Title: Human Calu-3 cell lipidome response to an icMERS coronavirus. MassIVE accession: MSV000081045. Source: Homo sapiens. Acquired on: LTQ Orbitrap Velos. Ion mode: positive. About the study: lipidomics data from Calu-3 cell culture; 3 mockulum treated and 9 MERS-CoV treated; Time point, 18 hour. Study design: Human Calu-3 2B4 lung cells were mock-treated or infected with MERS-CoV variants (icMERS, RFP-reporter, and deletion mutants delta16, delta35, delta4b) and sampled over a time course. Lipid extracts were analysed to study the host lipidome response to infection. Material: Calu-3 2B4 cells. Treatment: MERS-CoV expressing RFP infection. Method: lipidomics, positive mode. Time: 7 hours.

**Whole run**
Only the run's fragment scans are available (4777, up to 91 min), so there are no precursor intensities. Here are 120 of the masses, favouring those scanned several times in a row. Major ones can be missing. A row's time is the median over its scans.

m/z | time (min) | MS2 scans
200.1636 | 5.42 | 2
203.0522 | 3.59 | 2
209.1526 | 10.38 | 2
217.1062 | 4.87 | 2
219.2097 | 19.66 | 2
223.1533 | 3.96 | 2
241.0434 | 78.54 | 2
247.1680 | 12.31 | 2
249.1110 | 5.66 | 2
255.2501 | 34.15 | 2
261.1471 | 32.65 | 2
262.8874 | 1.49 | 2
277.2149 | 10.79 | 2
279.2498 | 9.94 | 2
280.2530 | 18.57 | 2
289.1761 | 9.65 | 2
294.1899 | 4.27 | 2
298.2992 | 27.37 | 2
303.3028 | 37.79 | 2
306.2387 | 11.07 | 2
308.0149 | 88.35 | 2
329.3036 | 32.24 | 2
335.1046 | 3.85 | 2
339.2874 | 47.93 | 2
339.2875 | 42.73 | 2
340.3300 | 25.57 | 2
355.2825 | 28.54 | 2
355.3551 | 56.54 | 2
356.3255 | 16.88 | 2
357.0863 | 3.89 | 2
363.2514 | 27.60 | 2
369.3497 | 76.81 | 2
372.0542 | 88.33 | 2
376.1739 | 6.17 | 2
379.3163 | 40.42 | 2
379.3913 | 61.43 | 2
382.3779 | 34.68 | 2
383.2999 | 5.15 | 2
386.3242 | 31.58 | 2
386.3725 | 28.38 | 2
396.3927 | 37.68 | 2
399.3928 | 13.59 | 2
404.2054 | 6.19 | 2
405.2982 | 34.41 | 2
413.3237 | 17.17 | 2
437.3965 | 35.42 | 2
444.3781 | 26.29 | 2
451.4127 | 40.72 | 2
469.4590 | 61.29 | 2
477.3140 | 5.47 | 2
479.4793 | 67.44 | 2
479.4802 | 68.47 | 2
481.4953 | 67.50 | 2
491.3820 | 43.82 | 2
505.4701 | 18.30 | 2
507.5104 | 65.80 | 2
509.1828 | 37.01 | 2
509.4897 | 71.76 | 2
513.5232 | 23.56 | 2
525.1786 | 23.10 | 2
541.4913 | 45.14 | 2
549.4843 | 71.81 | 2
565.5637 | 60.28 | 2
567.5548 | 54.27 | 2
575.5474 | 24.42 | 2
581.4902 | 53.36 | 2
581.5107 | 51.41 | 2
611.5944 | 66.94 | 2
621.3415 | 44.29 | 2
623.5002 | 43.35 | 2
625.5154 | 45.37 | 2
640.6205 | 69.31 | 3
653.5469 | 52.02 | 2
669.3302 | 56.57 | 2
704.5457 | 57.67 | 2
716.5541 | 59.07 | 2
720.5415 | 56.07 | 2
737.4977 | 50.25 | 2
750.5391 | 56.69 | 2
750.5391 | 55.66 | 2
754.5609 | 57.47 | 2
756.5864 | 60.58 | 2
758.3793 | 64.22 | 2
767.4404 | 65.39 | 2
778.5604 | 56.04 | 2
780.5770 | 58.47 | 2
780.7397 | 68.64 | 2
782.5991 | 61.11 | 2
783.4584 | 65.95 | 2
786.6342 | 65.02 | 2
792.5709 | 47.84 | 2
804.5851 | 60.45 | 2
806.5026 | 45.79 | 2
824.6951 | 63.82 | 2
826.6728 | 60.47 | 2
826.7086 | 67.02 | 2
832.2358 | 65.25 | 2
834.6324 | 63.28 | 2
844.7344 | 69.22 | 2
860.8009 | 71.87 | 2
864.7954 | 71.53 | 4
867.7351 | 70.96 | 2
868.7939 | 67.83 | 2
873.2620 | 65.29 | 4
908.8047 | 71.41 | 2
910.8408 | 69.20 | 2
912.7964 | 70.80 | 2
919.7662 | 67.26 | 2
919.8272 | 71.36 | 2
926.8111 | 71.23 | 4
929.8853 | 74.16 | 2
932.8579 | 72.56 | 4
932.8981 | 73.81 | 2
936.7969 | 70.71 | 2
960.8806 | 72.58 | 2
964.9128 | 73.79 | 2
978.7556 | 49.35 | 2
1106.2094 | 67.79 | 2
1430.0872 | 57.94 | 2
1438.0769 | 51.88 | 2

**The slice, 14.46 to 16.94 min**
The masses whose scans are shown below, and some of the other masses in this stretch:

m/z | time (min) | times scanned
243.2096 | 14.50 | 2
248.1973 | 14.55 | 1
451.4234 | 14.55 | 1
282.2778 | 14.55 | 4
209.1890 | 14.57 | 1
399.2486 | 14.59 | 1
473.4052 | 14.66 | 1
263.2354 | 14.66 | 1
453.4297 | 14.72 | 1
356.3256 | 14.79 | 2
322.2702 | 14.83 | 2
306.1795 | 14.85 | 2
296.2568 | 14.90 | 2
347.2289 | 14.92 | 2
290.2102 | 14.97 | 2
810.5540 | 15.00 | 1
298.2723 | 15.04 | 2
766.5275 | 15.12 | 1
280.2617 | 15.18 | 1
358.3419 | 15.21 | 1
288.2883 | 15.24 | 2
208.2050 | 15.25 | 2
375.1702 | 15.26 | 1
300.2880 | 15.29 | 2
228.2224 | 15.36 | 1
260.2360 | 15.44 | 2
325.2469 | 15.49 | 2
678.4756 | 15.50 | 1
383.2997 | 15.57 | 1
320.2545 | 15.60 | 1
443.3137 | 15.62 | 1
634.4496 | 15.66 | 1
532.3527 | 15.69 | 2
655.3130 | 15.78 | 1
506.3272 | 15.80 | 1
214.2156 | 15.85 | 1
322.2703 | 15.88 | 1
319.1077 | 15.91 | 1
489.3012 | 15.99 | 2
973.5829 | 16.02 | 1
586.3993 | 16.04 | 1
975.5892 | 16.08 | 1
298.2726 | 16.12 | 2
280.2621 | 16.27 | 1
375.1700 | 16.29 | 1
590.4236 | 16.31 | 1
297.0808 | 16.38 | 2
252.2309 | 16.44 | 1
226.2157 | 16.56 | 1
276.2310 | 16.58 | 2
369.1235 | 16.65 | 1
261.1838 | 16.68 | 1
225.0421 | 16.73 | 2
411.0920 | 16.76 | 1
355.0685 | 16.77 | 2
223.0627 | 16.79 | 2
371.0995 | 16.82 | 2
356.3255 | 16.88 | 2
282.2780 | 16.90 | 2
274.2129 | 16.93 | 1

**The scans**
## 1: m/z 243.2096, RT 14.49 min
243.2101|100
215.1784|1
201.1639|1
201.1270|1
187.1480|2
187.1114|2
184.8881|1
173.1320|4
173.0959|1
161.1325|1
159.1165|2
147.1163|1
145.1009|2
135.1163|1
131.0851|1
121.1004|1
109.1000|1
Ion formula C18H27+; adduct and structure open.
Structure candidates for C18H28O [M+H-H2O]+, most likely first: CCC=CCC=CCC=CC=CC(O)CC=CCC (in silico): 0.04; CCC=CCC=CC=CC(O)CC=CCC=CCC (in silico): 0.03; CCC=CCC=CCC=CCC=CC=CC(O)CC (in silico): 0.03; none of these: 0.90
Fragment ions: 121.1004 C9H13+; 131.0851 C10H11+; 135.1163 C10H15+; 145.1009 C11H13+; 147.1163 C11H15+; 159.1165 C12H15+; 161.1325 C12H17+; 173.1320 C13H17+; 187.1480 C14H19+; 201.1639 C15H21+; 215.1784 C16H23+; 243.2101 C18H27+ precursor

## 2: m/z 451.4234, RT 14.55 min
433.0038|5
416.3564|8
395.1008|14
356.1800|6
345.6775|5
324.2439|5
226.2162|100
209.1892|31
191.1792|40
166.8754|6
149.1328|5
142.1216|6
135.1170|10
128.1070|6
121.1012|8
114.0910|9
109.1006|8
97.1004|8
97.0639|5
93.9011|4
Ion formula C28H55N2O2+; adduct and structure open.
Fragment ions: 97.0639 C6H9O+; 97.1004 C7H13+; 109.1006 C8H13+; 114.0910 C6H12NO+; 121.1012 C9H13+; 128.1070 C7H14NO+; 135.1170 C10H15+; 142.1216 C8H16NO+; 149.1328 C11H17+; 191.1792 C14H23+; 209.1892 C14H25O+; 226.2162 C14H28NO+

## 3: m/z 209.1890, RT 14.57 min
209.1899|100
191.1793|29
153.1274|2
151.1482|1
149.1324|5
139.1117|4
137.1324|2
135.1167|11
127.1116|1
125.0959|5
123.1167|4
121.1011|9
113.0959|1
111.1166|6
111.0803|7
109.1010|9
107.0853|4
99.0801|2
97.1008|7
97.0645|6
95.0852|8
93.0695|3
Ion formula C14H25O+; adduct and structure open.
Fragment ions: 93.0695 C7H9+; 95.0852 C7H11+; 97.0645 C6H9O+; 97.1008 C7H13+; 99.0801 C6H11O+; 107.0853 C8H11+; 109.1010 C8H13+; 111.0803 C7H11O+; 111.1166 C8H15+; 113.0959 C7H13O+; 121.1011 C9H13+; 123.1167 C9H15+; 125.0959 C8H13O+; 135.1167 C10H15+; 137.1324 C10H17+; 139.1117 C9H15O+; 149.1324 C11H17+; 153.1274 C10H17O+; 191.1793 C14H23+; 209.1899 C14H25O+ precursor

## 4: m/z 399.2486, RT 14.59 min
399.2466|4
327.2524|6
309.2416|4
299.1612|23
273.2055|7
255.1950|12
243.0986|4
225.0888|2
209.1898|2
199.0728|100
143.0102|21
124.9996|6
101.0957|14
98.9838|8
C18H39O7P, [M+H]+: Tri(butoxyethyl)phosphate or an isomer (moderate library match). CCCCOCCOP(=O)(OCCOCCCC)OCCOCCCC. Class: Organic acids and derivatives > Organic phosphoric acids and derivatives.
Fragment ions: 98.9838 H4O4P+; 101.0957 C6H13O+; 124.9996 C2H6O4P+; 143.0102 C2H8O5P+; 199.0728 C6H16O5P+; 225.0888 C8H18O5P+; 243.0986 C8H20O6P+; 299.1612 C12H28O6P+; 399.2466 C18H40O7P+ precursor

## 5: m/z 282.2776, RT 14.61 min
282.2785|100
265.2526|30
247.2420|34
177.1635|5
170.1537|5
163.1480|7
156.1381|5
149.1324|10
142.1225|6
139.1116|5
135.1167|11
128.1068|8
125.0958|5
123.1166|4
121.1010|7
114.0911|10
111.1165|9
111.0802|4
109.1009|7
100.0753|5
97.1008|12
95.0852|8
FA 18:1 amide, C18H35NO, [M+H]+ (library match). Belongs to fatty acid amide.
Fragment ions: 95.0852 C7H11+; 97.1008 C7H13+; 100.0753 C5H10NO+; 109.1009 C8H13+; 111.0802 C7H11O+; 111.1165 C8H15+; 114.0911 C6H12NO+; 121.1010 C9H13+; 123.1166 C9H15+; 125.0958 C8H13O+; 128.1068 C7H14NO+; 135.1167 C10H15+; 139.1116 C9H15O+; 142.1225 C8H16NO+; 149.1324 C11H17+; 156.1381 C9H18NO+; 170.1537 C10H20NO+; 247.2420 C18H31+; 265.2526 C18H33O+; 282.2785 C18H36NO+ precursor

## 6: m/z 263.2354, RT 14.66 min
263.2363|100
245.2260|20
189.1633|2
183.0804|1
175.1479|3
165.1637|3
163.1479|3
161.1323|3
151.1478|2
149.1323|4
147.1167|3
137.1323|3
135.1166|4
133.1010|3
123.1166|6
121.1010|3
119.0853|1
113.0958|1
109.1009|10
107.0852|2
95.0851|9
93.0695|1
Ion formula C18H31O+; adduct and structure open. Likely class: Fatty Acyls.
Fragment ions: 93.0695 C7H9+; 95.0851 C7H11+; 107.0852 C8H11+; 109.1009 C8H13+; 113.0958 C7H13O+; 119.0853 C9H11+; 121.1010 C9H13+; 123.1166 C9H15+; 133.1010 C10H13+; 135.1166 C10H15+; 137.1323 C10H17+; 147.1167 C11H15+; 149.1323 C11H17+; 151.1478 C11H19+; 161.1323 C12H17+; 163.1479 C12H19+; 165.1637 C12H21+; 175.1479 C13H19+; 189.1633 C14H21+; 245.2260 C18H29+; 263.2363 C18H31O+ precursor

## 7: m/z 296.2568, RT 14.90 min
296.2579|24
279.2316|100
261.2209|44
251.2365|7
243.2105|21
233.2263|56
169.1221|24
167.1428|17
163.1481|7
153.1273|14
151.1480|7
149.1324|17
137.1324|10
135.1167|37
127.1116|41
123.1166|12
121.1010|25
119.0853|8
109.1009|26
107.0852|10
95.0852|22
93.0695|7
Ion formula C18H34NO2+; adduct and structure open.
Fragment ions: 93.0695 C7H9+; 95.0852 C7H11+; 107.0852 C8H11+; 109.1009 C8H13+; 119.0853 C9H11+; 121.1010 C9H13+; 123.1166 C9H15+; 127.1116 C8H15O+; 135.1167 C10H15+; 137.1324 C10H17+; 149.1324 C11H17+; 151.1480 C11H19+; 153.1273 C10H17O+; 163.1481 C12H19+; 167.1428 C11H19O+; 169.1221 C10H17O2+; 233.2263 C17H29+; 243.2105 C18H27+; 251.2365 C17H31O+; 261.2209 C18H29O+; 279.2316 C18H31O2+; 296.2579 C18H34NO2+ precursor

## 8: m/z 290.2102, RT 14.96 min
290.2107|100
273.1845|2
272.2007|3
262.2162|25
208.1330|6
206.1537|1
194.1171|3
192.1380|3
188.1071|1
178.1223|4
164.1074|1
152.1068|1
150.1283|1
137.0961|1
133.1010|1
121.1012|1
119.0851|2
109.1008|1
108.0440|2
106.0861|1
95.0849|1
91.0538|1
Ion formula C18H28NO2+; adduct and structure open.
Fragment ions: 95.0849 C7H11+; 108.0440 C6H6NO+; 109.1008 C8H13+; 119.0851 C9H11+; 178.1223 C11H16NO+; 192.1380 C12H18NO+; 194.1171 C11H16NO2+; 206.1537 C13H20NO+; 208.1330 C12H18NO2+; 262.2162 C17H28NO+; 272.2007 C18H26NO+; 273.1845 C18H25O2+; 290.2107 C18H28NO2+ precursor

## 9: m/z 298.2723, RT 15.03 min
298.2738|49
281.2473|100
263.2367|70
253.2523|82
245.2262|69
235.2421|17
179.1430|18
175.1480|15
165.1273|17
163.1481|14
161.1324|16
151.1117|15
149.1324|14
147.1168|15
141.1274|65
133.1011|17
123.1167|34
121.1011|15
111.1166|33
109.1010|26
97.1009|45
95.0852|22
Ion formula C18H36NO2+; adduct and structure open.
Fragment ions: 95.0852 C7H11+; 97.1009 C7H13+; 109.1010 C8H13+; 111.1166 C8H15+; 121.1011 C9H13+; 123.1167 C9H15+; 133.1011 C10H13+; 141.1274 C9H17O+; 147.1168 C11H15+; 149.1324 C11H17+; 151.1117 C10H15O+; 161.1324 C12H17+; 163.1481 C12H19+; 235.2421 C17H31+; 245.2262 C18H29+; 253.2523 C17H33O+; 263.2367 C18H31O+; 281.2473 C18H33O2+; 298.2738 C18H36NO2+ precursor

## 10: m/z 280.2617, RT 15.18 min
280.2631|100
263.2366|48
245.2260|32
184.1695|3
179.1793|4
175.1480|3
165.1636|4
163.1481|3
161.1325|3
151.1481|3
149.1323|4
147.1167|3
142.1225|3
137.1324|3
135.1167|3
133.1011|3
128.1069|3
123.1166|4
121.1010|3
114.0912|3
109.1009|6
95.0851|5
Ion formula C18H34NO+; adduct and structure open. Likely class: Fatty Acyls.
Fragment ions: 95.0851 C7H11+; 109.1009 C8H13+; 114.0912 C6H12NO+; 121.1010 C9H13+; 123.1166 C9H15+; 128.1069 C7H14NO+; 133.1011 C10H13+; 135.1167 C10H15+; 137.1324 C10H17+; 142.1225 C8H16NO+; 147.1167 C11H15+; 149.1323 C11H17+; 151.1481 C11H19+; 163.1481 C12H19+; 165.1636 C12H21+; 179.1793 C13H23+; 184.1695 C11H22NO+; 245.2260 C18H29+; 263.2366 C18H31O+; 280.2631 C18H34NO+ precursor

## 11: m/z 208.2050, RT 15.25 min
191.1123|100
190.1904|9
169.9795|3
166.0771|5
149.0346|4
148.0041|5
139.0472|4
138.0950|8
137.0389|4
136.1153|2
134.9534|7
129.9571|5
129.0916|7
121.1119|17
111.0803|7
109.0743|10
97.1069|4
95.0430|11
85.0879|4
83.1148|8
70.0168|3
Tentative composition C14H26N+. Much of the strong signal is not assigned to this ion.

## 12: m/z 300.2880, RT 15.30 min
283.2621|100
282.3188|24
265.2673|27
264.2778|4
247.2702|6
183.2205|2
Ion formula C18H38NO2+; adduct and structure open.
Fragment ions: 283.2621 C18H35O2+

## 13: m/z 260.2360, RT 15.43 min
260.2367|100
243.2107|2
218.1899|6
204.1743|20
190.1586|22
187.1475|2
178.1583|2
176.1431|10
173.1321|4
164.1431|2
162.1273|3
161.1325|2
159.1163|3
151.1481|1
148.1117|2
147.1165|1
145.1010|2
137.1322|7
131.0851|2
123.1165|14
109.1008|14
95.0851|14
Ion formula C18H30N+; adduct and structure open.
Fragment ions: 95.0851 C7H11+; 109.1008 C8H13+; 123.1165 C9H15+; 131.0851 C10H11+; 137.1322 C10H17+; 145.1010 C11H13+; 147.1165 C11H15+; 148.1117 C10H14N+; 151.1481 C11H19+; 159.1163 C12H15+; 161.1325 C12H17+; 162.1273 C11H16N+; 164.1431 C11H18N+; 173.1321 C13H17+; 176.1431 C12H18N+; 178.1583 C12H20N+; 187.1475 C14H19+; 190.1586 C13H20N+; 204.1743 C14H22N+; 218.1899 C15H24N+; 243.2107 C18H27+; 260.2367 C18H30N+ precursor

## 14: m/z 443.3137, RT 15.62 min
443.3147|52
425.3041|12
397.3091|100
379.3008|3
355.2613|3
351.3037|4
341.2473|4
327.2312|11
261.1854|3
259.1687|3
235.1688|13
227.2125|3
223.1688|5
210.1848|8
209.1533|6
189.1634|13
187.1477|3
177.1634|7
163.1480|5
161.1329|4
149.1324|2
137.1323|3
Ion formula C28H43O4+; adduct and structure open.
Fragment ions: 163.1480 C12H19+; 177.1634 C13H21+; 189.1634 C14H21+; 209.1533 C13H21O2+; 223.1688 C14H23O2+; 235.1688 C15H23O2+; 327.2312 C22H31O2+; 351.3037 C26H39+; 397.3091 C27H41O2+; 425.3041 C28H41O3+; 443.3147 C28H43O4+ precursor

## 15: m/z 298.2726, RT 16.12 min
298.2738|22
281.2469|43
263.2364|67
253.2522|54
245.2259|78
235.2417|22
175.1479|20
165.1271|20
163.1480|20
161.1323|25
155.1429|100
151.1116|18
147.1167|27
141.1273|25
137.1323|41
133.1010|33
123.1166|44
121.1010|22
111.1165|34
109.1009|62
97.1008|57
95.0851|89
Ion formula C18H36NO2+; adduct and structure open. Likely class: Fatty Acyls.
Fragment ions: 95.0851 C7H11+; 97.1008 C7H13+; 109.1009 C8H13+; 111.1165 C8H15+; 121.1010 C9H13+; 123.1166 C9H15+; 133.1010 C10H13+; 137.1323 C10H17+; 141.1273 C9H17O+; 147.1167 C11H15+; 151.1116 C10H15O+; 155.1429 C10H19O+; 161.1323 C12H17+; 163.1480 C12H19+; 235.2417 C17H31+; 245.2259 C18H29+; 253.2522 C17H33O+; 263.2364 C18H31O+; 281.2469 C18H33O2+; 298.2738 C18H36NO2+ precursor

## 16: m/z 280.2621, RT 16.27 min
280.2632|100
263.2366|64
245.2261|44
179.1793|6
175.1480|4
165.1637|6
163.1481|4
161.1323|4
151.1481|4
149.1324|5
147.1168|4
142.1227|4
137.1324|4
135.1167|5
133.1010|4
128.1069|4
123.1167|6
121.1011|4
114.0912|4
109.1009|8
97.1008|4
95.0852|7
Ion formula C18H34NO+; adduct and structure open. Likely class: Fatty Acyls.
Fragment ions: 95.0852 C7H11+; 97.1008 C7H13+; 109.1009 C8H13+; 114.0912 C6H12NO+; 121.1011 C9H13+; 123.1167 C9H15+; 128.1069 C7H14NO+; 133.1010 C10H13+; 135.1167 C10H15+; 137.1324 C10H17+; 142.1227 C8H16NO+; 147.1168 C11H15+; 149.1324 C11H17+; 151.1481 C11H19+; 163.1481 C12H19+; 165.1637 C12H21+; 179.1793 C13H23+; 245.2261 C18H29+; 263.2366 C18H31O+; 280.2632 C18H34NO+ precursor

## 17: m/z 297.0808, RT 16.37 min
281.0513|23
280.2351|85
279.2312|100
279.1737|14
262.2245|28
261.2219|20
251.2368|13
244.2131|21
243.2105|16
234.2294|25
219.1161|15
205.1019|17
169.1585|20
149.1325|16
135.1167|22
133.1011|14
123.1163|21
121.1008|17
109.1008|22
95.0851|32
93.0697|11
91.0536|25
By mass alone: 135.1167 C10H15+, 133.1011 C10H13+, 95.0851 C7H11+, 93.0697 C7H9+, 91.0536 C7H7+. Often a marker: 91.0536 (benzyl or tropylium); isomers are possible.

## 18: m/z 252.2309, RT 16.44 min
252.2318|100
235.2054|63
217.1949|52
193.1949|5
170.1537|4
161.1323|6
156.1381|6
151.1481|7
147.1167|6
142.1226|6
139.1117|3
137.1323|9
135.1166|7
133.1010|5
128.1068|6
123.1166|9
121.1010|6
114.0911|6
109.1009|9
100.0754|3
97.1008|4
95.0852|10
Ion formula C16H30NO+; adduct and structure open. Likely class: Fatty Acyls.
Fragment ions: 95.0852 C7H11+; 97.1008 C7H13+; 100.0754 C5H10NO+; 109.1009 C8H13+; 114.0911 C6H12NO+; 121.1010 C9H13+; 123.1166 C9H15+; 128.1068 C7H14NO+; 133.1010 C10H13+; 135.1166 C10H15+; 137.1323 C10H17+; 139.1117 C9H15O+; 142.1226 C8H16NO+; 151.1481 C11H19+; 156.1381 C9H18NO+; 170.1537 C10H20NO+; 193.1949 C14H25+; 217.1949 C16H25+; 235.2054 C16H27O+; 252.2318 C16H30NO+ precursor

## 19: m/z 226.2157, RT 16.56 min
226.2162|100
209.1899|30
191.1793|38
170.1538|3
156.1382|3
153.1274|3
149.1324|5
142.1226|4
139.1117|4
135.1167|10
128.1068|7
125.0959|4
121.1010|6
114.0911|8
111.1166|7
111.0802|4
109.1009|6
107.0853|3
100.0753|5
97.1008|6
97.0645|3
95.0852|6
Ion formula C14H28NO+; adduct and structure open. Likely class: Fatty Acyls.
Fragment ions: 95.0852 C7H11+; 97.0645 C6H9O+; 97.1008 C7H13+; 100.0753 C5H10NO+; 107.0853 C8H11+; 109.1009 C8H13+; 111.0802 C7H11O+; 111.1166 C8H15+; 114.0911 C6H12NO+; 121.1010 C9H13+; 125.0959 C8H13O+; 128.1068 C7H14NO+; 139.1117 C9H15O+; 142.1226 C8H16NO+; 149.1324 C11H17+; 153.1274 C10H17O+; 156.1382 C9H18NO+; 170.1538 C10H20NO+; 191.1793 C14H23+; 209.1899 C14H25O+; 226.2162 C14H28NO+ precursor

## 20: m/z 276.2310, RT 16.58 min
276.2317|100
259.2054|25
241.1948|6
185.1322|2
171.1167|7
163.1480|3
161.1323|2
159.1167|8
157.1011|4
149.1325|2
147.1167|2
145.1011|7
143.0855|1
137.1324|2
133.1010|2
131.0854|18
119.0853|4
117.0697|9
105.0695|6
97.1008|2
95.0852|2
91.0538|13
Ion formula C18H30NO+; adduct and structure open.
Fragment ions: 91.0538 C7H7+; 95.0852 C7H11+; 97.1008 C7H13+; 105.0695 C8H9+; 117.0697 C9H9+; 119.0853 C9H11+; 131.0854 C10H11+; 133.1010 C10H13+; 137.1324 C10H17+; 143.0855 C11H11+; 145.1011 C11H13+; 147.1167 C11H15+; 149.1325 C11H17+; 159.1167 C12H15+; 161.1323 C12H17+; 163.1480 C12H19+; 241.1948 C18H25+; 259.2054 C18H27O+; 276.2317 C18H30NO+ precursor

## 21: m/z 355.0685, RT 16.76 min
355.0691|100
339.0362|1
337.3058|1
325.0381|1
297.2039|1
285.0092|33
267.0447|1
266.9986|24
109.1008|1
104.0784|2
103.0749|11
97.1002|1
Reads as siloxane background ion.

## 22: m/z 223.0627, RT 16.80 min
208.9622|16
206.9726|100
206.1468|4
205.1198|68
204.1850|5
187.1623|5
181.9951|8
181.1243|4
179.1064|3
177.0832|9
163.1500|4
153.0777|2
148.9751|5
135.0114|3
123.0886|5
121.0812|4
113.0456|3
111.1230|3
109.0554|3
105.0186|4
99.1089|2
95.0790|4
Reads as siloxane background ion. A better scan would help confirm this.

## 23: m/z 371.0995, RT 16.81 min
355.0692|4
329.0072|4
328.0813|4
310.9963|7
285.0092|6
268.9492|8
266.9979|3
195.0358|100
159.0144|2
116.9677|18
Reads as siloxane background ion. A better scan would help confirm this.

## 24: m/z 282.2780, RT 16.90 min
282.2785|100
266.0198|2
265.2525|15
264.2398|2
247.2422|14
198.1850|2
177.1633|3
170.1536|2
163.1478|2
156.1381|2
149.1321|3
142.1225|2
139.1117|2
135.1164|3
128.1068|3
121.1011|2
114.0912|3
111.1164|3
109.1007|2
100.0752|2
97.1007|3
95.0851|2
Tentative: FA 18:1 amide (C18H35NO, [M+H]+). Class: fatty acid amide.
Fragment ions: 95.0851 C7H11+; 97.1007 C7H13+; 100.0752 C5H10NO+; 109.1007 C8H13+; 111.1164 C8H15+; 114.0912 C6H12NO+; 121.1011 C9H13+; 128.1068 C7H14NO+; 135.1164 C10H15+; 139.1117 C9H15O+; 142.1225 C8H16NO+; 149.1321 C11H17+; 156.1381 C9H18NO+; 170.1536 C10H20NO+; 198.1850 C12H24NO+; 247.2422 C18H31+; 265.2525 C18H33O+; 282.2785 C18H36NO+ precursor

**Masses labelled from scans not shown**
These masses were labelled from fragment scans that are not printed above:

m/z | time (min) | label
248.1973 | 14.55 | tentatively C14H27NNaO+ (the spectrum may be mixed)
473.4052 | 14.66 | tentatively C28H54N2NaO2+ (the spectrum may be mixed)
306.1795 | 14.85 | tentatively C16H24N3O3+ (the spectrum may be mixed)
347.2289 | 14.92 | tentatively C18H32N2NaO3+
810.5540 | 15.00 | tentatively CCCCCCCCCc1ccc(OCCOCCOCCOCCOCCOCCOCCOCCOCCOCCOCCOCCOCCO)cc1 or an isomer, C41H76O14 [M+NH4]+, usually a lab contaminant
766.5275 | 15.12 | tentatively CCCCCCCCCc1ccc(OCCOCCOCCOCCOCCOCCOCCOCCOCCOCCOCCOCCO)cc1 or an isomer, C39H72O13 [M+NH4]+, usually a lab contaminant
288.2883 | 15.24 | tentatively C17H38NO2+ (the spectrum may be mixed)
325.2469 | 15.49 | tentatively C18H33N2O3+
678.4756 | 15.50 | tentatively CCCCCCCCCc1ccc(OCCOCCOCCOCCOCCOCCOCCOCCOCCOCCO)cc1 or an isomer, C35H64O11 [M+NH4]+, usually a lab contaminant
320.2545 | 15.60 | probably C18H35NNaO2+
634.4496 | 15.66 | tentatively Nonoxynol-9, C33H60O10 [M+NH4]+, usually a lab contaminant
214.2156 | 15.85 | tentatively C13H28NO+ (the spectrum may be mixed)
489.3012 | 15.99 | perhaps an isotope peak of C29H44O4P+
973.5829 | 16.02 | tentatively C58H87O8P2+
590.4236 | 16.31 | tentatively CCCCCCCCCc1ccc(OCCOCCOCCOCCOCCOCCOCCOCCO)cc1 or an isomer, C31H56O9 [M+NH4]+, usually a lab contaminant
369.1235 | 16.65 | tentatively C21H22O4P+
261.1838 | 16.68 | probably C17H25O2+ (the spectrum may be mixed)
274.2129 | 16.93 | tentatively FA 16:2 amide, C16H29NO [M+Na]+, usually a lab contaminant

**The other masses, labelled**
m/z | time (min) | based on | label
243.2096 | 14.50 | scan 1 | C18H27+
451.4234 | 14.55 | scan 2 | C28H55N2O2+
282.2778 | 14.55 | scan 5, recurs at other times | putatively FA 18:1 amide, C18H35NO [M+H]+, usually a lab contaminant (perhaps background, or a peak's tail)
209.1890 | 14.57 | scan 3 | C14H25O+
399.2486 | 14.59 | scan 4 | tentatively Tri(butoxyethyl)phosphate or an isomer, C18H39O7P [M+H]+, usually a lab contaminant
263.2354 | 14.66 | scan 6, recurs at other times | C18H31O+ (perhaps background, or a peak's tail)
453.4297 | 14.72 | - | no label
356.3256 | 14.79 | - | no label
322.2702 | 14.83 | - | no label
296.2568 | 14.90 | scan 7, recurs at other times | C18H34NO2+ (perhaps background, or a peak's tail)
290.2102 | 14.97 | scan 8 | C18H28NO2+
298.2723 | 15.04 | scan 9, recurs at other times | C18H36NO2+ (perhaps background, or a peak's tail)
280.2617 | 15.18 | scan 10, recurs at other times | C18H34NO+ (perhaps background, or a peak's tail)
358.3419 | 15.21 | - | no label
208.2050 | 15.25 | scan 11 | tentatively C14H26N+ (the spectrum may be mixed)
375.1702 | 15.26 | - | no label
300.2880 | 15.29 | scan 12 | C18H38NO2+
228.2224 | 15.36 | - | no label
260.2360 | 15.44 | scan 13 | C18H30N+
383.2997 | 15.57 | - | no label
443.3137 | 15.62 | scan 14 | C28H43O4+
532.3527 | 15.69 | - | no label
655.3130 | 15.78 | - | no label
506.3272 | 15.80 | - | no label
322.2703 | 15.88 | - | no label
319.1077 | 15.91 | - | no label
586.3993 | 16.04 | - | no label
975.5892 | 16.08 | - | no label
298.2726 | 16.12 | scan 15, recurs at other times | C18H36NO2+ (perhaps background, or a peak's tail)
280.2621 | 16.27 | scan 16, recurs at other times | C18H34NO+ (perhaps background, or a peak's tail)
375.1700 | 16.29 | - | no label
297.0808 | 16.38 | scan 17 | no label
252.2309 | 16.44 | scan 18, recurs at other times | C16H30NO+ (perhaps background, or a peak's tail)
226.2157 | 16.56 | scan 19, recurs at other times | C14H28NO+ (perhaps background, or a peak's tail)
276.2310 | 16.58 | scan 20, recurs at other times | C18H30NO+ (perhaps background, or a peak's tail)
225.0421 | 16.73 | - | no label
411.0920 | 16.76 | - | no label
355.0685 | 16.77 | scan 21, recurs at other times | probably a siloxane background ion (perhaps background, or a peak's tail)
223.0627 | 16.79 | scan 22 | probably a siloxane background ion
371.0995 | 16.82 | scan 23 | probably a siloxane background ion
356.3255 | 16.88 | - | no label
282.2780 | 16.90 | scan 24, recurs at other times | tentatively FA 18:1 amide or an isomer, C18H35NO [M+H]+, usually a lab contaminant (perhaps background, or a peak's tail)